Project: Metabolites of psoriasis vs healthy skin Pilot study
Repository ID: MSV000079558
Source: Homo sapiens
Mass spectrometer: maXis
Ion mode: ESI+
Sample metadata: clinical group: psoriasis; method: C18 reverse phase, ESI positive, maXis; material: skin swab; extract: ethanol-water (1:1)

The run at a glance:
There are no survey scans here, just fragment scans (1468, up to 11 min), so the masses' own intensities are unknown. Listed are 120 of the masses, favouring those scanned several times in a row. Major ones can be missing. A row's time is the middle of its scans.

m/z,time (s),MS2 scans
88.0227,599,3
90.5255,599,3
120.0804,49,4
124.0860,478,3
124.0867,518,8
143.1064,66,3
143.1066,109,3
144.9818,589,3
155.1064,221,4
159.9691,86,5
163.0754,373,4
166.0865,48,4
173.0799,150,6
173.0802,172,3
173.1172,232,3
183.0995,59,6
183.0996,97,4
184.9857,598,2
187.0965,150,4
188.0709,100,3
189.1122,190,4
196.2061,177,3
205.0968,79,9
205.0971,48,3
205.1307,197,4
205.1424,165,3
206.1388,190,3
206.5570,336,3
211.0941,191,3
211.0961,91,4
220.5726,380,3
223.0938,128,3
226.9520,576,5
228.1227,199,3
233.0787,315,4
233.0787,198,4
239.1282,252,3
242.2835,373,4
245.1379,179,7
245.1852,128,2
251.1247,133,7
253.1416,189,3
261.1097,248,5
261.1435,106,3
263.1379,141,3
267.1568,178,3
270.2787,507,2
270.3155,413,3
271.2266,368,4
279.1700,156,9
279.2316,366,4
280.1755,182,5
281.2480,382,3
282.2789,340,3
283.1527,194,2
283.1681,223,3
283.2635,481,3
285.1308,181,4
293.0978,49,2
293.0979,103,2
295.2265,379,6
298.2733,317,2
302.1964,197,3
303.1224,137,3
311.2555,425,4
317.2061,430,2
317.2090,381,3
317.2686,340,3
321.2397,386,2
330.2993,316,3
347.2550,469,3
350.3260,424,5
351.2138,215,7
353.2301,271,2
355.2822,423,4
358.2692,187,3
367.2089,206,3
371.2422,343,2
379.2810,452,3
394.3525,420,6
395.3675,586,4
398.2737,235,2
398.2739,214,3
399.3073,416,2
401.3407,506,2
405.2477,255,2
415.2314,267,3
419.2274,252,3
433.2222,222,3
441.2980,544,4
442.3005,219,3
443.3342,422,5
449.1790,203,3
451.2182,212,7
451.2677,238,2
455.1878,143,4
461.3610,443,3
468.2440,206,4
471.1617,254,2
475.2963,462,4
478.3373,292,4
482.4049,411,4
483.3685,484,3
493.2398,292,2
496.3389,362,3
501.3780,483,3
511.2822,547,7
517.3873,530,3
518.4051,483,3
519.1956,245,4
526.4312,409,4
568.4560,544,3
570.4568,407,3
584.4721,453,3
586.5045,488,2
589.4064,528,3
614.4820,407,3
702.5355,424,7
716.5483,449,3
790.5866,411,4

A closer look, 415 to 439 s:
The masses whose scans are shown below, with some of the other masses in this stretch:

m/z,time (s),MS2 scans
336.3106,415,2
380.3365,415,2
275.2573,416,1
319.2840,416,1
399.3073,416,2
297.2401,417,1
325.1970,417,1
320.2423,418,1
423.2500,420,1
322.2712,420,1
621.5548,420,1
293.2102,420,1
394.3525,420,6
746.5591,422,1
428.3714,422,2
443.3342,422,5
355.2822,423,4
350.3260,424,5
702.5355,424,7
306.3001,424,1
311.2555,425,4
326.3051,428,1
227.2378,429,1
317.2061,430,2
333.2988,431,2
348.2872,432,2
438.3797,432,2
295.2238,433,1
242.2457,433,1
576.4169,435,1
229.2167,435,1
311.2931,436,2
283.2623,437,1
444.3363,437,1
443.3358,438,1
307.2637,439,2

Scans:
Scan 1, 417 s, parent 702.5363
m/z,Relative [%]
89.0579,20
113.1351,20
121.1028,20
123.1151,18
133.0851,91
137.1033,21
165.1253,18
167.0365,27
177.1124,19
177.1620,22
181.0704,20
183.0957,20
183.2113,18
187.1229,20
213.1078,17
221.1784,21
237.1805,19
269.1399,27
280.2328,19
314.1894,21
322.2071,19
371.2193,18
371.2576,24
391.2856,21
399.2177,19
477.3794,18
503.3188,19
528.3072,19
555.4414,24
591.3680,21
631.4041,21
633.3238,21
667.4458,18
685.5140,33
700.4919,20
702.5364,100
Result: Ion formula probably C35H76NO12+. This spectrum alone may not be enough to confirm it.

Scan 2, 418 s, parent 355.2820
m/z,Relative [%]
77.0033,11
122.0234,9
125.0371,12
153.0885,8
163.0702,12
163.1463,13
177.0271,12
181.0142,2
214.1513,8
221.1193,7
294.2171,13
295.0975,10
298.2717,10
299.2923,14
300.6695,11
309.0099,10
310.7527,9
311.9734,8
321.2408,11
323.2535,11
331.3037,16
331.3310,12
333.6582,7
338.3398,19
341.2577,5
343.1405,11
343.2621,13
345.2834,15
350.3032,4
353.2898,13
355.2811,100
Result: Ion formula probably C19H40NaO4+. This ion alone may not settle the call.

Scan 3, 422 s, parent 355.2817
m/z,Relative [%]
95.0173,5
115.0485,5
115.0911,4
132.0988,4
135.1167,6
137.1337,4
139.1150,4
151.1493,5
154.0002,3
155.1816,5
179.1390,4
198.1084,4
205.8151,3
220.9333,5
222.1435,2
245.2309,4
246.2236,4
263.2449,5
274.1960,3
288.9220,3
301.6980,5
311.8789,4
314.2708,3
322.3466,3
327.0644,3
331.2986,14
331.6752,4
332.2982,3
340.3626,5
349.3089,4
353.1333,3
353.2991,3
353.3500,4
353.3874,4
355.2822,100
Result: Ion formula probably C19H40NaO4+. This ion alone may not settle the call.

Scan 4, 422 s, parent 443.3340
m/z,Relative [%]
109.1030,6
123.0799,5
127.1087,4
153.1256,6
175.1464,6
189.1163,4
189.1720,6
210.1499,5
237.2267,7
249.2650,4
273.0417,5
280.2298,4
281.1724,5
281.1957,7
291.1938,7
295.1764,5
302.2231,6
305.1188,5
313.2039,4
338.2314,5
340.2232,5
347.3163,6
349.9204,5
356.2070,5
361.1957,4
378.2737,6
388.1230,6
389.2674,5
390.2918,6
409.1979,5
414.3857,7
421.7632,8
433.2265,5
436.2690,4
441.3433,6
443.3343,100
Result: Ion formula probably C23H48NaO6+. This ion alone may not settle the call.

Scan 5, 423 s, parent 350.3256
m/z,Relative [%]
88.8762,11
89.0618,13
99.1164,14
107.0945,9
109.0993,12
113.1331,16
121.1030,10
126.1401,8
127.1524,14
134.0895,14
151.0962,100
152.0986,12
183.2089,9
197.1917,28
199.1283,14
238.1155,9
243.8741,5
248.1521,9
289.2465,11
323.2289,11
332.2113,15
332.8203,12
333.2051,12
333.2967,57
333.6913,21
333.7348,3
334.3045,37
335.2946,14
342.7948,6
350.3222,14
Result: Ion formula probably C19H44NO4+. A better scan would help confirm this.

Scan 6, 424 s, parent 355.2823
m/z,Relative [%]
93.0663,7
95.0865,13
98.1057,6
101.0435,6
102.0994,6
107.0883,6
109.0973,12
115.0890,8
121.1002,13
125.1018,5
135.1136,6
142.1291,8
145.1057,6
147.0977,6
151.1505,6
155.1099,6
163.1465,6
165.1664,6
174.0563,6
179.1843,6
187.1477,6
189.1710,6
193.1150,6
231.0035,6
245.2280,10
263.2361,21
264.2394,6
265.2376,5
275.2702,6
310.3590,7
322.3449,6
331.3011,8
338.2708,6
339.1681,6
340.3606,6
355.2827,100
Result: Ion formula probably C19H40NaO4+. This ion alone may not settle the call.

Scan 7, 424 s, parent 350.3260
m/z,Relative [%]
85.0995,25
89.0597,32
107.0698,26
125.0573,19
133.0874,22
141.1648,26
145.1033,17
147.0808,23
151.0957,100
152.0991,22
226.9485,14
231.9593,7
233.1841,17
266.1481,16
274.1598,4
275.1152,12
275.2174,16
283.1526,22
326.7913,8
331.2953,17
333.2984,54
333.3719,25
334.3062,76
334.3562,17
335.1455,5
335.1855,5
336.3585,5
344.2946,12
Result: Ion C19H44NO4+, likely [M+NH4]+ of C19H40O4; structure open.

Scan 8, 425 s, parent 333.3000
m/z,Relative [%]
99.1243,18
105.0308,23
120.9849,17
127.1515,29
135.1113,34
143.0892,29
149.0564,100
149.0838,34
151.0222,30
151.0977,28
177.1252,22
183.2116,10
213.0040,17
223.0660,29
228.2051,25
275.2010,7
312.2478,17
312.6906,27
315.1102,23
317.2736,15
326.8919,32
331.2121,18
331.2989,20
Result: Ion formula C19H41O4+; adduct and structure open. A better scan would help confirm this. Some main peaks are unassigned, so the spectrum may be mixed.

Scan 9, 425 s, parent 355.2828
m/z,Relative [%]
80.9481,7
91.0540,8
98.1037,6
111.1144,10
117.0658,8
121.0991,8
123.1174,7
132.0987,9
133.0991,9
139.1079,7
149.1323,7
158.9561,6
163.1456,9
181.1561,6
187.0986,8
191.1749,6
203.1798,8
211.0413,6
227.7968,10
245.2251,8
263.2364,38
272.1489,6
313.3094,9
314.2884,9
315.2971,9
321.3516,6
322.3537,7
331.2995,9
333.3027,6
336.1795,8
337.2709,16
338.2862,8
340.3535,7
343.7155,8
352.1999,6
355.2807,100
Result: Comes out with scan 7, and the two masses fit one molecule, C19H40O4, as [M+NH4]+ there and [M+Na]+ here. That would make the ion C19H40NaO4+.

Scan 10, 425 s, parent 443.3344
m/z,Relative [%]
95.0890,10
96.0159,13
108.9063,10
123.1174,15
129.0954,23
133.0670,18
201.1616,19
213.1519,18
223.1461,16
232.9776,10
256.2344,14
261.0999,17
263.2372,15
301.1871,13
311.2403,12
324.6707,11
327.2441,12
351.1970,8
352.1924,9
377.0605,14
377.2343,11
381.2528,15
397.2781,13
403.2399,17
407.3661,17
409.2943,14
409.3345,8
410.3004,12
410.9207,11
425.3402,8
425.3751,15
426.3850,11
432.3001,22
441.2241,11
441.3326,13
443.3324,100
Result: Ion formula probably C23H48NaO6+. This ion alone may not settle the call. Some main peaks are unassigned, so the spectrum may be mixed.

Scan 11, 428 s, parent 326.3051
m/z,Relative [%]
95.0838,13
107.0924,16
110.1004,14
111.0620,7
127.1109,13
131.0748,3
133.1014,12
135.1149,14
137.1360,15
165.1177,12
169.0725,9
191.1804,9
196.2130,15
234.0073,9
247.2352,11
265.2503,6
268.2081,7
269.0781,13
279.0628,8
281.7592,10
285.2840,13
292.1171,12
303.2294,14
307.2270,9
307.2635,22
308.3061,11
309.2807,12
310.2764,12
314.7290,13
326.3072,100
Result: Ion formula probably C20H40NO2+. Some main peaks are unassigned, so the spectrum may be mixed.

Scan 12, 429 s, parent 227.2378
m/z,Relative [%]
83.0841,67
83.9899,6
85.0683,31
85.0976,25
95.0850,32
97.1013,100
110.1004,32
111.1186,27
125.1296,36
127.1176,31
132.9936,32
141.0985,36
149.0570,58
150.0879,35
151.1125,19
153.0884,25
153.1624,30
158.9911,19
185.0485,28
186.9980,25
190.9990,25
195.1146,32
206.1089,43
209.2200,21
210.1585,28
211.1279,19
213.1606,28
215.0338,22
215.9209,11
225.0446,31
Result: Fragments with one fitting formula: 97.1013 C7H13+.

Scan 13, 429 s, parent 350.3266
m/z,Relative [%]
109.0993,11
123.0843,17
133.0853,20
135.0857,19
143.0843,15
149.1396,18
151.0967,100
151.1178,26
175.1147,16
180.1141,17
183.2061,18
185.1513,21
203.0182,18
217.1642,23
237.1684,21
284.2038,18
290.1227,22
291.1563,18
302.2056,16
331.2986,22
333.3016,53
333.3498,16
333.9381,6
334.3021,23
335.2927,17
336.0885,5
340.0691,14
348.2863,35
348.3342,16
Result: Ion C19H44NO4+, likely [M+NH4]+ of C19H40O4; structure open. Some main peaks are unassigned, so the spectrum may be mixed.

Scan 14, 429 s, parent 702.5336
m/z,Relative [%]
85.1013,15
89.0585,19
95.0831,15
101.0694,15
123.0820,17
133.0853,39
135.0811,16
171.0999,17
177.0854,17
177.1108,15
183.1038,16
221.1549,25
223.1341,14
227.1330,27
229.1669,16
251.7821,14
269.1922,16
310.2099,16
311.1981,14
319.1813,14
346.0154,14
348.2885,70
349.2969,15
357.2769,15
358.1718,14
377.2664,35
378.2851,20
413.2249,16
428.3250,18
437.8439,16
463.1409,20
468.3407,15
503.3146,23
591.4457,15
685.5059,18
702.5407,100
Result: Losses from the precursor: NH3 to 685.5059. Fragments with one fitting formula: 135.0811 C9H11O+, 85.1013 C6H13+.

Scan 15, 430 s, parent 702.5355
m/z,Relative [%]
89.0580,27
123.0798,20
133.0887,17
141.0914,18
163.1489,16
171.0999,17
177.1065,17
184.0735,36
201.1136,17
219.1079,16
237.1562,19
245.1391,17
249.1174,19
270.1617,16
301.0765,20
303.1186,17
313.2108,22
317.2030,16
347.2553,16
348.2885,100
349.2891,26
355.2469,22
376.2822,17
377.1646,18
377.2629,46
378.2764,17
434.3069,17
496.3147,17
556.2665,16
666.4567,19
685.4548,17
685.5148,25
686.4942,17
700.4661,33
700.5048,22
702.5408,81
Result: Fragments with one fitting formula: 141.0914 C8H13O2+.

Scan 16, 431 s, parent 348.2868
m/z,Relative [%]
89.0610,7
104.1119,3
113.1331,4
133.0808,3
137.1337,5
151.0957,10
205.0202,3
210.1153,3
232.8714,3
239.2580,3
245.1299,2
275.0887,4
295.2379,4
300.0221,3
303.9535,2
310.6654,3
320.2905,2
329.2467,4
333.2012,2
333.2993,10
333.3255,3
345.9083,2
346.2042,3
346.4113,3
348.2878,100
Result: Ion formula probably C20H39NNaO2+. This ion alone may not settle the call.

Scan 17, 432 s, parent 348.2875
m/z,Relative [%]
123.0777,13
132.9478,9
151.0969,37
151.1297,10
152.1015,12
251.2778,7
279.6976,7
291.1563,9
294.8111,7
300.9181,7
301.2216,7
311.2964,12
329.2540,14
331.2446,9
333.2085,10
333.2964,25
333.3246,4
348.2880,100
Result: Ion formula probably C20H39NNaO2+. This ion alone may not settle the call.

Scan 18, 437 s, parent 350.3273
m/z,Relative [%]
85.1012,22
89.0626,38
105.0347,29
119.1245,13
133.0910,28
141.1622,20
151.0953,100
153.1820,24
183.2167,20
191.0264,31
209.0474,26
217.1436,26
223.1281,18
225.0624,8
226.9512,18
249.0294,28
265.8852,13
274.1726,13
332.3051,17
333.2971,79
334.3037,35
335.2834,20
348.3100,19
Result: Ion formula probably C19H44NO4+. Some main peaks are unassigned, so the spectrum may be mixed.

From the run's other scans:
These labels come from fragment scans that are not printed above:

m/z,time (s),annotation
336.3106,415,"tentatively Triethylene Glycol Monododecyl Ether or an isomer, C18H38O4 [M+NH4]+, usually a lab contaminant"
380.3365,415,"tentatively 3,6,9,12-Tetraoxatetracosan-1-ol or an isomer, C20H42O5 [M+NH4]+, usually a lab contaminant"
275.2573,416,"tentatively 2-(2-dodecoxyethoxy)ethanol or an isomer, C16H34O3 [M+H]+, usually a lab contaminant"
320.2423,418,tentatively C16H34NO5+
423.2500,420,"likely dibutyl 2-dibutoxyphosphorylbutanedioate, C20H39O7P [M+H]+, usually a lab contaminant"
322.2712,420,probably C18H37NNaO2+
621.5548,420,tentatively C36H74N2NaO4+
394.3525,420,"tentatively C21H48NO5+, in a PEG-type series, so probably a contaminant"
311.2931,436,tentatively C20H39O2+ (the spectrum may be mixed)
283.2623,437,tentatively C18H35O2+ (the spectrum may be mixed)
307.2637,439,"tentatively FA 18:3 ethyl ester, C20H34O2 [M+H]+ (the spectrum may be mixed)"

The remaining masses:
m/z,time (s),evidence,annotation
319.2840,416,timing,"probably [M+H]+ of the molecule that gives 336.3106 (tentatively Triethylene Glycol Monododecyl Ether or an isomer), usually a lab contaminant"
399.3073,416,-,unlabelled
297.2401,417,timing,"probably [M+Na]+ of the molecule that gives 275.2573 (tentatively 2-(2-dodecoxyethoxy)ethanol or an isomer), usually a lab contaminant"
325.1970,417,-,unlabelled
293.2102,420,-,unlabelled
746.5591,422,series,"likely a PEG-type polymer or detergent, one of a series with steps of C2H4O"
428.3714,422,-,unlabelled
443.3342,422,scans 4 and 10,tentatively C23H48NaO6+
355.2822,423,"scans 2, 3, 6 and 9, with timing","probably [M+Na]+ of the molecule that gives 350.3260 (C19H40O4), in a PEG-type series, so probably a contaminant"
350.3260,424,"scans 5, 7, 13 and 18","probably C19H40O4 [M+NH4]+, in a PEG-type series, so probably a contaminant"
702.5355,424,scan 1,"tentatively C35H76NO12+, in a PEG-type series, so probably a contaminant"
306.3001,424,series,"likely a PEG-type polymer or detergent, one of a series with steps of C2H4O"
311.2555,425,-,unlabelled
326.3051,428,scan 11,tentatively C20H40NO2+ (the spectrum may be mixed)
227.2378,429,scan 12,unlabelled
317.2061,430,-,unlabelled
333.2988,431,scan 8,probably C19H41O4+ (the spectrum may be mixed)
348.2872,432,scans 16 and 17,tentatively C20H39NNaO2+
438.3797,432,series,"likely a PEG-type polymer or detergent, one of a series with steps of C2H4O"
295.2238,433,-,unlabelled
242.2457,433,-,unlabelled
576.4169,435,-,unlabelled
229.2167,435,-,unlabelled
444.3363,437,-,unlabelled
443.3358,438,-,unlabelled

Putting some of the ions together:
- At 415 s, 2 masses probably come from one molecule, tentatively Triethylene Glycol Monododecyl Ether or an isomer (C18H38O4), usually a lab contaminant: 336.3106 [M+NH4]+ and 319.2840 [M+H]+.
- At 416 s, 2 masses probably come from one molecule, tentatively 2-(2-dodecoxyethoxy)ethanol or an isomer (C16H34O3), usually a lab contaminant: 275.2573 [M+H]+ and 297.2401 [M+Na]+.
- At 424 s, 2 masses probably come from one molecule, C19H40O4, in a PEG-type series, so probably a contaminant: 350.3260 [M+NH4]+ and 355.2822 [M+Na]+.